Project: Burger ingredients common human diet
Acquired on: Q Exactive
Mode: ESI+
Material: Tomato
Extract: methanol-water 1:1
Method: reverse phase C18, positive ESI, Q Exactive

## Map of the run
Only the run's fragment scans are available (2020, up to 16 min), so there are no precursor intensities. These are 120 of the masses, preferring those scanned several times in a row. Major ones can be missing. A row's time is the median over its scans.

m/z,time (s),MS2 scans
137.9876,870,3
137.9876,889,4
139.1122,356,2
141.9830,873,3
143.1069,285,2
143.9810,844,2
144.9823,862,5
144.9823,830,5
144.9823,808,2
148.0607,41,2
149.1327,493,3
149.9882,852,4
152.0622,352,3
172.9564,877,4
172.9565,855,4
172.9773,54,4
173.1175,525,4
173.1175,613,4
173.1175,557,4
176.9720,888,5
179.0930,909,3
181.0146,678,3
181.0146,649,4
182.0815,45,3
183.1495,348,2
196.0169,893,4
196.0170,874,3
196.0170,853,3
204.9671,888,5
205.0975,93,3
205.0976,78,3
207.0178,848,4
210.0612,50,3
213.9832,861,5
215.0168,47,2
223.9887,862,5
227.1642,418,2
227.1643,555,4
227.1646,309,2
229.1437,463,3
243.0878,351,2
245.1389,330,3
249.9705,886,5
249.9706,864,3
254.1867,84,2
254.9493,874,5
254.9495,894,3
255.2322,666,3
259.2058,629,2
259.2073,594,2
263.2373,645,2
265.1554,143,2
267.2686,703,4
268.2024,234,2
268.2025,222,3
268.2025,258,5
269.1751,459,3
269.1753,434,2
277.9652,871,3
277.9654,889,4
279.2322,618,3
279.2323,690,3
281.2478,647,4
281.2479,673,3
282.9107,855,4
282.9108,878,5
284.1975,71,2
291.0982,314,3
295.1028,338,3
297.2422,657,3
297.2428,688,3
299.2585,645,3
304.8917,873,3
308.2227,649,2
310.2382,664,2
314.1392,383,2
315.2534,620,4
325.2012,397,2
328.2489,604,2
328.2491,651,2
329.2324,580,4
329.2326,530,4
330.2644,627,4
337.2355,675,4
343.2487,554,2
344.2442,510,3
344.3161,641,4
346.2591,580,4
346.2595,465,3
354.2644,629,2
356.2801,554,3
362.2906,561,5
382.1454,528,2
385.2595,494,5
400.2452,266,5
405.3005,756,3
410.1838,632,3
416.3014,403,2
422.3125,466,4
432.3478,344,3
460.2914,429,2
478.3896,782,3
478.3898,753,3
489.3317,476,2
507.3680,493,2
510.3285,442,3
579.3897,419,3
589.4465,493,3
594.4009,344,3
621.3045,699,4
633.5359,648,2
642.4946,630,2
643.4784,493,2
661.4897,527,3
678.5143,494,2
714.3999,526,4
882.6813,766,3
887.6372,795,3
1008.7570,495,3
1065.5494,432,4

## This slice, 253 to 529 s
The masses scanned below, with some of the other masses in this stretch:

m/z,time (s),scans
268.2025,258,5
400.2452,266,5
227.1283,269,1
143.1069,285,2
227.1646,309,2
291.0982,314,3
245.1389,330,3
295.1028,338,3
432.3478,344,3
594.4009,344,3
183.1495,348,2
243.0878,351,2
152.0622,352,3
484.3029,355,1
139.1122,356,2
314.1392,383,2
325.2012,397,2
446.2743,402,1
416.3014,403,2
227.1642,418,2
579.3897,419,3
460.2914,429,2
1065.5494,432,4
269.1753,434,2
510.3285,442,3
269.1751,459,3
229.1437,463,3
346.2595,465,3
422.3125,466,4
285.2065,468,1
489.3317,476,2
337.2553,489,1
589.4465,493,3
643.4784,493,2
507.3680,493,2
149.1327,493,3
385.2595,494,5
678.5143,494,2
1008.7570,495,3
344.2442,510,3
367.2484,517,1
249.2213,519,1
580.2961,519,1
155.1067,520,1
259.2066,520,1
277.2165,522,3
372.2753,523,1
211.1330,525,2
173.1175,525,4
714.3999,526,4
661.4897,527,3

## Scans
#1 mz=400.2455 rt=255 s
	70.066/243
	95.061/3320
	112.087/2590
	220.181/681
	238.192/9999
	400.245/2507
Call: Ion C19H34N3O6+, likely [M+H]+ of C19H33N3O6; structure open.
Structure candidates for C19H33N3O6 [M+H]+, most likely first:
CCCCCCCC(=O)NCCc1cncn1C1OC(CO)C(O)C(O)C1O (in silico) (18%)
not listed (82%)
Peak formulas, by exact mass:
95.061 C5H7N2+
112.087 C5H10N3+
220.181 C13H22N3+
238.192 C13H24N3O+
400.245 C19H34N3O6+ (precursor)

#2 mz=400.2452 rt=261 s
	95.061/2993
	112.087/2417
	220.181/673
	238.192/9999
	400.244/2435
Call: Ion C19H34N3O6+, likely [M+H]+ of C19H33N3O6; structure open.
Structure candidates for C19H33N3O6 [M+H]+, most likely first:
CCCCCCCC(=O)NCCc1cncn1C1OC(CO)C(O)C(O)C1O (in silico) (18%)
not listed (82%)
Peak formulas, by exact mass:
95.061 C5H7N2+
112.087 C5H10N3+
220.181 C13H22N3+
238.192 C13H24N3O+
400.244 C19H34N3O6+ (precursor)

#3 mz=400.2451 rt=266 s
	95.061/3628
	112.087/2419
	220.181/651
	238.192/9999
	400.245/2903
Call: Ion C19H34N3O6+, likely [M+H]+ of C19H33N3O6; structure open.
Structure candidates for C19H33N3O6 [M+H]+, most likely first:
CCCCCCCC(=O)NCCc1cncn1C1OC(CO)C(O)C(O)C1O (in silico) (18%)
not listed (82%)
Peak formulas, by exact mass:
95.061 C5H7N2+
112.087 C5H10N3+
220.181 C13H22N3+
238.192 C13H24N3O+
400.245 C19H34N3O6+ (precursor)

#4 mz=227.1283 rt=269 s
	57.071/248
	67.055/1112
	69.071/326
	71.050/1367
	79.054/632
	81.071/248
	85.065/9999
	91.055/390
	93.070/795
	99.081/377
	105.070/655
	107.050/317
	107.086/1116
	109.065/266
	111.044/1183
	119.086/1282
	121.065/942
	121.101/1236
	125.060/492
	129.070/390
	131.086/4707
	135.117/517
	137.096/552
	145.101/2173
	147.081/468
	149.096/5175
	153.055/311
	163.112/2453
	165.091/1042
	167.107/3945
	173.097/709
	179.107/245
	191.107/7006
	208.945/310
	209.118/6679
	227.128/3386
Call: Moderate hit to 12-hydroxyjasmonic acid, O=C(O)CC1CCC(=O)C1CC=CCCO; C12H18O4 as [M+H]+. The formula is firmer than the structure.
Peak formulas, by exact mass:
67.055 C5H7+
71.050 C4H7O+
79.054 C6H7+
85.065 C5H9O+
93.070 C7H9+
105.070 C8H9+
111.044 C6H7O2+
119.086 C9H11+
125.060 C7H9O2+
131.086 C10H11+
137.096 C9H13O+ (C3H6O3 lost)
145.101 C11H13+
147.081 C10H11O+
149.096 C10H13O+ (C2H6O3 lost)
163.112 C11H15O+ (CH2O2 + H2O lost)
165.091 C10H13O2+ (C2H6O2 lost)
167.107 C10H15O2+ (C2H4O2 lost)
173.097 C12H13O+ (3 H2O lost)
191.107 C12H15O2+ (2 H2O lost)
209.118 C12H17O3+ (H2O lost)
227.128 C12H19O4+ (precursor)

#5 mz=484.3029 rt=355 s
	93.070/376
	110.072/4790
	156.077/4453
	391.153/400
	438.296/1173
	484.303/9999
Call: Ion C24H42N3O7+, likely [M+H]+ of C24H41N3O7; structure open. Class: Carboxylic acids and derivatives.
Structure candidates for C24H41N3O7 [M+H]+, most likely first:
CC(CCCCCCCCCC(=O)NC(Cc1cnc[nH]1)C(=O)O)OC1OC(C)C(O)CC1O (in silico) (11%)
not listed (89%)
Peak formulas, by exact mass:
93.070 C7H9+
110.072 C5H8N3+
156.077 C6H10N3O2+
438.296 C23H40N3O5+ (CH2O2 lost)
484.303 C24H42N3O7+ (precursor)

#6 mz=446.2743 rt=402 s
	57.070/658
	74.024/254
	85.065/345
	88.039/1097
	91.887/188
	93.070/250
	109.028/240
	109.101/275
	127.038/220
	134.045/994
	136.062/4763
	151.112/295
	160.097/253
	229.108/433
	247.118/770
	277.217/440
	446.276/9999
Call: Fragments with one fitting formula: 160.097 C7H14NO3+, 151.112 C10H15O+, 136.062 C5H6N5+, 109.101 C8H13+, 109.028 C6H5O2+, 93.070 C7H9+, 88.039 C3H6NO2+, 85.065 C5H9O+, 74.024 C2H4NO2+, 57.070 C4H9+. Possible markers: 136.062 (protonated adenine).

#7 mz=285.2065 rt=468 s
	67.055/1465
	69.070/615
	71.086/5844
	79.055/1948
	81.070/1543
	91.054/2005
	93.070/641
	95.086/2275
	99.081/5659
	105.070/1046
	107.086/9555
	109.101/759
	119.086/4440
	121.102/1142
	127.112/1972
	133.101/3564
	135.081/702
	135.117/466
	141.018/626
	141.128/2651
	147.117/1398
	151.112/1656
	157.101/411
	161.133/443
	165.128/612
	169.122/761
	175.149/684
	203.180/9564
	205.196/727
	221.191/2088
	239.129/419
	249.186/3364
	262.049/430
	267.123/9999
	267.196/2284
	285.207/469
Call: Ion C16H29O4+, likely [M+H]+ of C16H28O4; structure open.
Peak formulas, by exact mass:
67.055 C5H7+
69.070 C5H9+
71.086 C5H11+
79.055 C6H7+
81.070 C6H9+
91.054 C7H7+
93.070 C7H9+
95.086 C7H11+
99.081 C6H11O+
105.070 C8H9+
107.086 C8H11+
109.101 C8H13+
119.086 C9H11+
127.112 C8H15O+
133.101 C10H13+
135.081 C9H11O+
135.117 C10H15+
141.128 C9H17O+
147.117 C11H15+
151.112 C10H15O+
165.128 C11H17O+
169.122 C10H17O2+
175.149 C13H19+
203.180 C15H23+
205.196 C15H25+ (CH4O4 lost)
221.191 C15H25O+ (CH2O2 + H2O lost)
249.186 C16H25O2+ (2 H2O lost)
267.196 C16H27O3+ (H2O lost)
285.207 C16H29O4+ (precursor)

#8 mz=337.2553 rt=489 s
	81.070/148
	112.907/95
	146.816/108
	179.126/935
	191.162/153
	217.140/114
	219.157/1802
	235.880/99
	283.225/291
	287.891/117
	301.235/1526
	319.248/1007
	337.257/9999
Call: Precursor loses 2 H2O to 301.235. Fragments with one fitting formula: 81.070 C6H9+.

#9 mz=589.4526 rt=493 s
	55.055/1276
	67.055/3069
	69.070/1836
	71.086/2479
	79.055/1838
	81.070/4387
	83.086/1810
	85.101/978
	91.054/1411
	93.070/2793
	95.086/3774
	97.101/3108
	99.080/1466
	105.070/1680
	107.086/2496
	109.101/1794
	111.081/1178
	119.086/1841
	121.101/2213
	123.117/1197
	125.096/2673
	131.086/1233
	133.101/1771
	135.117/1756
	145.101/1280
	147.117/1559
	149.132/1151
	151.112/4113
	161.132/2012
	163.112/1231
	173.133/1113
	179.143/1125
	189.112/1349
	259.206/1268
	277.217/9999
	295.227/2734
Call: Fragments with one fitting formula: 173.133 C13H17+, 163.112 C11H15O+, 161.132 C12H17+, 151.112 C10H15O+, 149.132 C11H17+, 147.117 C11H15+, 145.101 C11H13+, 135.117 C10H15+, 133.101 C10H13+, 131.086 C10H11+, 125.096 C8H13O+, 123.117 C9H15+, 119.086 C9H11+, 111.081 C7H11O+, 109.101 C8H13+, 107.086 C8H11+, 105.070 C8H9+, 99.080 C6H11O+, 97.101 C7H13+, 95.086 C7H11+, 93.070 C7H9+, 91.054 C7H7+, 85.101 C6H13+, 83.086 C6H11+, 81.070 C6H9+, 79.055 C6H7+, 71.086 C5H11+, 69.070 C5H9+, 67.055 C5H7+, 55.055 C4H7+.

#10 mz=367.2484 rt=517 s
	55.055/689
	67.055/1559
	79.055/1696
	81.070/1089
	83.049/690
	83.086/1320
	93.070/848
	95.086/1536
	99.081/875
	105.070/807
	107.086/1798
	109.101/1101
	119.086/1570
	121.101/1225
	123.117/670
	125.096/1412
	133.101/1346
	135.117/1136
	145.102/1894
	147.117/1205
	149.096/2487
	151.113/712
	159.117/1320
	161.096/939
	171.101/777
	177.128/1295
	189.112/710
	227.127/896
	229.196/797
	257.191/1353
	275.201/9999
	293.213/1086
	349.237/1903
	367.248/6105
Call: Tentatively the lipid MG 18:4;O (C21H34O5, [M+H]+).
Peak formulas, by exact mass:
55.055 C4H7+
67.055 C5H7+
79.055 C6H7+
81.070 C6H9+
83.049 C5H7O+
83.086 C6H11+
93.070 C7H9+
95.086 C7H11+
99.081 C6H11O+
105.070 C8H9+
107.086 C8H11+
109.101 C8H13+
119.086 C9H11+
123.117 C9H15+
125.096 C8H13O+
133.101 C10H13+
135.117 C10H15+
145.102 C11H13+
147.117 C11H15+
149.096 C10H13O+
151.113 C10H15O+
159.117 C12H15+
161.096 C11H13O+
171.101 C9H15O3+
177.128 C12H17O+
189.112 C9H17O4+
227.127 C12H19O4+
229.196 C17H25+
257.191 C18H25O+
275.201 C18H27O2+ (C3H8O3 lost)
349.237 C21H33O4+ (H2O lost)
367.248 C21H35O5+ (precursor)

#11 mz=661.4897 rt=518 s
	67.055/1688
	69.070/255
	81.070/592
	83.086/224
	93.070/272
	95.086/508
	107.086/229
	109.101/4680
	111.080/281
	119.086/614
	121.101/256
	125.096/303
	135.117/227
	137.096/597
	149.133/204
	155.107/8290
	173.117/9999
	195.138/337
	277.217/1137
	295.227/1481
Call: Composition C36H69O10+; not identified further.
Peak formulas, by exact mass:
67.055 C5H7+
81.070 C6H9+
95.086 C7H11+
109.101 C8H13+
119.086 C9H11+
137.096 C9H13O+
155.107 C9H15O2+
173.117 C9H17O3+
277.217 C18H29O2+
295.227 C18H31O3+

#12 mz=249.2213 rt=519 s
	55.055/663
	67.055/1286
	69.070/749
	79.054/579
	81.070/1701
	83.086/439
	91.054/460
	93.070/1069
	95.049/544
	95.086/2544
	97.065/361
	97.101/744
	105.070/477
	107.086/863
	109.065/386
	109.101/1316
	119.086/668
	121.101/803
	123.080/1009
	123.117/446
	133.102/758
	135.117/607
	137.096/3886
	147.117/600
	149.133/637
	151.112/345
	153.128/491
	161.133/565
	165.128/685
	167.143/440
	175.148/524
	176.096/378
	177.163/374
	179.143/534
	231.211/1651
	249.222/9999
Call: Composition C17H29O+; not identified further.
Peak formulas, by exact mass:
55.055 C4H7+
67.055 C5H7+
69.070 C5H9+
79.054 C6H7+
81.070 C6H9+
83.086 C6H11+
91.054 C7H7+
93.070 C7H9+
95.049 C6H7O+
95.086 C7H11+
97.065 C6H9O+
97.101 C7H13+
105.070 C8H9+
107.086 C8H11+
109.065 C7H9O+
109.101 C8H13+
119.086 C9H11+
123.080 C8H11O+
123.117 C9H15+
133.102 C10H13+
135.117 C10H15+
137.096 C9H13O+
147.117 C11H15+
149.133 C11H17+
151.112 C10H15O+ (C7H14 lost)
153.128 C10H17O+ (C7H12 lost)
161.133 C12H17+ (C5H12O lost)
165.128 C11H17O+ (C6H12 lost)
167.143 C11H19O+ (C6H10 lost)
175.148 C13H19+ (C4H10O lost)
177.163 C13H21+ (C4H8O lost)
179.143 C12H19O+ (C5H10 lost)
231.211 C17H27+ (H2O lost)
249.222 C17H29O+ (precursor)

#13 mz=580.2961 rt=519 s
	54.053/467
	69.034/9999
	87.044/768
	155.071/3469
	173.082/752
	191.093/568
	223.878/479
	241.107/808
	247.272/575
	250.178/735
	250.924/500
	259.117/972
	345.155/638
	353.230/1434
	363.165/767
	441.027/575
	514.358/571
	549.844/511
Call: Ion C26H46NO13+, likely [M+NH4]+ of C26H42O13; structure open.
Structure candidates for C26H42O13 [M+NH4]+, most likely first:
CCOC(=O)CC(C)OC(=O)CC(C)OC(=O)CC(C)OC(=O)CC(C)OC(=O)CC(C)OC(=O)CC(C)O (in silico) (22%)
not listed (78%)
Peak formulas, by exact mass:
69.034 C4H5O+
87.044 C4H7O2+
155.071 C8H11O3+
173.082 C8H13O4+
241.107 C12H17O5+
345.155 C16H25O8+
363.165 C16H27O9+

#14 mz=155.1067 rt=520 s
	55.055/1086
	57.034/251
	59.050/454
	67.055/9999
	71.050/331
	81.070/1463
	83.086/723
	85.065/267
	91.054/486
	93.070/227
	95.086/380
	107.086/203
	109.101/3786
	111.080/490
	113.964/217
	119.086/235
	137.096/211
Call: Composition C9H15O2+; not identified further.
Peak formulas, by exact mass:
55.055 C4H7+
59.050 C3H7O+ (C6H8O lost)
67.055 C5H7+ (C4H8O2 lost)
81.070 C6H9+ (C3H6O2 lost)
83.086 C6H11+ (C3H4O2 lost)
91.054 C7H7+
109.101 C8H13+ (CH2O2 lost)
111.080 C7H11O+ (C2H4O lost)

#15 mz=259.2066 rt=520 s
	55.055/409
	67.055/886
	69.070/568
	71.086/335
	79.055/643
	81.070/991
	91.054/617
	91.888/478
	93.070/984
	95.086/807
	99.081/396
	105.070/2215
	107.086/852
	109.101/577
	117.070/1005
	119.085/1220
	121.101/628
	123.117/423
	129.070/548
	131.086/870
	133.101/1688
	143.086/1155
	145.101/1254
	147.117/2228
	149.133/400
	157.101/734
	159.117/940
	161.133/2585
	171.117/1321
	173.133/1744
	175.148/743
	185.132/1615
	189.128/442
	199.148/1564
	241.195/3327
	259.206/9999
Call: Composition C18H27O+; not identified further. Class: Fatty Acyls.
Peak formulas, by exact mass:
55.055 C4H7+
67.055 C5H7+
69.070 C5H9+
71.086 C5H11+
79.055 C6H7+
81.070 C6H9+
91.054 C7H7+
93.070 C7H9+
95.086 C7H11+
99.081 C6H11O+
105.070 C8H9+
107.086 C8H11+
109.101 C8H13+
117.070 C9H9+
119.085 C9H11+
123.117 C9H15+
129.070 C10H9+
131.086 C10H11+
133.101 C10H13+
143.086 C11H11+
145.101 C11H13+
147.117 C11H15+
149.133 C11H17+
157.101 C12H13+
159.117 C12H15+
161.133 C12H17+ (C6H10O lost)
171.117 C13H15+ (C5H12O lost)
173.133 C13H17+ (C5H10O lost)
175.148 C13H19+ (C5H8O lost)
185.132 C14H17+ (C4H10O lost)
189.128 C13H17O+ (C5H10 lost)
199.148 C15H19+ (C3H8O lost)
241.195 C18H25+ (H2O lost)
259.206 C18H27O+ (precursor)

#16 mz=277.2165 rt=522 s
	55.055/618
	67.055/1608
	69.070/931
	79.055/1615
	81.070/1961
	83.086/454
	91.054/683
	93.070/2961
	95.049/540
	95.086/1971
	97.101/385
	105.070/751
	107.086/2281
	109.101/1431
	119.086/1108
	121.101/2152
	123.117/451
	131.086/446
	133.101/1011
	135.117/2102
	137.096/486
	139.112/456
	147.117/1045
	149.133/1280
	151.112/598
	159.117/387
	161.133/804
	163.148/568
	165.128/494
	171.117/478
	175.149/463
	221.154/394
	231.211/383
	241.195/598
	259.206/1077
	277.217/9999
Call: Composition C18H29O2+; not identified further.
Peak formulas, by exact mass:
55.055 C4H7+
67.055 C5H7+
69.070 C5H9+
79.055 C6H7+
81.070 C6H9+
83.086 C6H11+
91.054 C7H7+
93.070 C7H9+
95.049 C6H7O+
95.086 C7H11+
97.101 C7H13+
105.070 C8H9+
107.086 C8H11+
109.101 C8H13+
119.086 C9H11+
123.117 C9H15+
131.086 C10H11+
133.101 C10H13+
135.117 C10H15+
137.096 C9H13O+
139.112 C9H15O+
147.117 C11H15+
149.133 C11H17+
151.112 C10H15O+
159.117 C12H15+
161.133 C12H17+
163.148 C12H19+
165.128 C11H17O+
175.149 C13H19+
221.154 C14H21O2+ (C4H8 lost)
231.211 C17H27+ (CH2O2 lost)
241.195 C18H25+ (2 H2O lost)
259.206 C18H27O+ (H2O lost)
277.217 C18H29O2+ (precursor)

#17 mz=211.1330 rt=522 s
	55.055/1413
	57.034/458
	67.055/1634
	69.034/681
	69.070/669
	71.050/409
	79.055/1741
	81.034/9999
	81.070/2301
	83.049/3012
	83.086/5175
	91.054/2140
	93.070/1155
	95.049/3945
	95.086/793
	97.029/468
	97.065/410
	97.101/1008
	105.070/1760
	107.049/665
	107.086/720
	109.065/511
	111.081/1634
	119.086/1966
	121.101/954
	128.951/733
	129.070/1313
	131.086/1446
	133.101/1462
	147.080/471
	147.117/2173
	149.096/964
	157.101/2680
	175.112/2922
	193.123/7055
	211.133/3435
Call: Composition C12H19O3+; not identified further.
Peak formulas, by exact mass:
55.055 C4H7+
57.034 C3H5O+
67.055 C5H7+
69.034 C4H5O+
69.070 C5H9+
71.050 C4H7O+
79.055 C6H7+
81.034 C5H5O+
81.070 C6H9+
83.049 C5H7O+
83.086 C6H11+
91.054 C7H7+
93.070 C7H9+
95.049 C6H7O+
95.086 C7H11+
97.029 C5H5O2+
97.065 C6H9O+
97.101 C7H13+
105.070 C8H9+
107.049 C7H7O+
107.086 C8H11+
109.065 C7H9O+
111.081 C7H11O+
119.086 C9H11+ (C3H8O3 lost)
129.070 C10H9+
131.086 C10H11+
133.101 C10H13+ (C2H6O3 lost)
147.080 C10H11O+
147.117 C11H15+ (CH2O2 + H2O lost)
149.096 C10H13O+ (C2H6O2 lost)
157.101 C12H13+ (3 H2O lost)
175.112 C12H15O+ (2 H2O lost)
193.123 C12H17O2+ (H2O lost)
211.133 C12H19O3+ (precursor)

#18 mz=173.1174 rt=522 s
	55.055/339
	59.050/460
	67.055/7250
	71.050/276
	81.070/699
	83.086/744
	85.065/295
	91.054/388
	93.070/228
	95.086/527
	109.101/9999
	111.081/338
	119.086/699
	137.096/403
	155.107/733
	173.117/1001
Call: Composition C9H17O3+; not identified further. Possibly formed in the source.
Peak formulas, by exact mass:
59.050 C3H7O+
67.055 C5H7+
81.070 C6H9+ (C3H8O3 lost)
83.086 C6H11+ (C3H6O3 lost)
95.086 C7H11+ (C2H6O3 lost)
109.101 C8H13+ (CH2O2 + H2O lost)
119.086 C9H11+ (3 H2O lost)
137.096 C9H13O+ (2 H2O lost)
155.107 C9H15O2+ (H2O lost)
173.117 C9H17O3+ (precursor)

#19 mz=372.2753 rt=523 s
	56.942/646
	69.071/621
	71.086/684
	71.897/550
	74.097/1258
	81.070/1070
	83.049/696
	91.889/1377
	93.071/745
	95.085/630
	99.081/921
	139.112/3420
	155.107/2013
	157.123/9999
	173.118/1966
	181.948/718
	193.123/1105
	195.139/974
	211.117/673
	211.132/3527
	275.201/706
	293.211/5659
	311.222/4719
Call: Best ion formula, uncertain: C20H38NO5+.
Peak formulas, by exact mass:
69.071 C5H9+
71.086 C5H11+
81.070 C6H9+
83.049 C5H7O+
93.071 C7H9+
95.085 C7H11+
99.081 C6H11O+
139.112 C9H15O+
155.107 C9H15O2+
157.123 C9H17O2+
173.118 C9H17O3+
193.123 C12H17O2+
195.139 C12H19O2+
211.132 C12H19O3+
275.201 C18H27O2+
293.211 C18H29O3+
311.222 C18H31O4+ (C2H7NO lost)

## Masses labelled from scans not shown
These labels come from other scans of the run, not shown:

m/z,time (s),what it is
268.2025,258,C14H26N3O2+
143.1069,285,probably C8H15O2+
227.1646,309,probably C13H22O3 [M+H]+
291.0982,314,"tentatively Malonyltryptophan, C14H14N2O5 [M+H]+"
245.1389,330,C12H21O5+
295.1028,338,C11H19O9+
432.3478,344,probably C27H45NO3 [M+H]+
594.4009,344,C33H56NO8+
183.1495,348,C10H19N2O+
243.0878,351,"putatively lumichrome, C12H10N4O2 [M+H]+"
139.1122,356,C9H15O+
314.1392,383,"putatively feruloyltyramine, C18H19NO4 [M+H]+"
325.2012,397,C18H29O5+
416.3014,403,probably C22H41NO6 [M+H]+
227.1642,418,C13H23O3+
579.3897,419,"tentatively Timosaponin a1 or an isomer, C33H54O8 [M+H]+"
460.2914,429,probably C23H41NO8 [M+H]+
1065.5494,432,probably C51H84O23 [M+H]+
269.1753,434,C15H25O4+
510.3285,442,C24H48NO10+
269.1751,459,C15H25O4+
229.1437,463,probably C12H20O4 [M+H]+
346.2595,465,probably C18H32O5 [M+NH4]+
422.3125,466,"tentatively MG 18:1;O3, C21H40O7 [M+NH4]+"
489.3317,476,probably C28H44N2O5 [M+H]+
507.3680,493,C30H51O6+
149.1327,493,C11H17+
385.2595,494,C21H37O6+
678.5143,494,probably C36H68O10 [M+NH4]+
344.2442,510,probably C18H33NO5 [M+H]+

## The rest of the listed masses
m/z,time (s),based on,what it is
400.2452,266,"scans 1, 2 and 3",probably C19H33N3O6 [M+H]+
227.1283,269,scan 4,"tentatively 12-hydroxyjasmonic acid or an isomer, C12H18O4 [M+H]+"
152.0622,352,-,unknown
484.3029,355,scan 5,probably C24H41N3O7 [M+H]+
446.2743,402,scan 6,unknown
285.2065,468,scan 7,probably C16H28O4 [M+H]+
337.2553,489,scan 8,unknown
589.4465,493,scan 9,unknown
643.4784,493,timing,probably [M+H-H2O]+ of the molecule that gives 678.5143 (C36H68O10)
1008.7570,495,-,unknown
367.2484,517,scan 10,"tentatively MG 18:4;O, C21H34O5 [M+H]+"
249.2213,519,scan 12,C17H29O+
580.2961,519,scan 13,probably C26H42O13 [M+NH4]+
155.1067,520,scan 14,C9H15O2+
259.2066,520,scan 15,C18H27O+
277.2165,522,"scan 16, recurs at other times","C18H29O2+ (perhaps background, or a peak's tail)"
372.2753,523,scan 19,tentatively C20H38NO5+
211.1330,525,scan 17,C12H19O3+
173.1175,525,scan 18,C9H17O3+
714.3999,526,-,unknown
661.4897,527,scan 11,C36H69O10+

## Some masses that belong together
- At 494 s, 2 masses probably come from one molecule, C36H68O10: 678.5143 [M+NH4]+ and 643.4784 [M+H-H2O]+.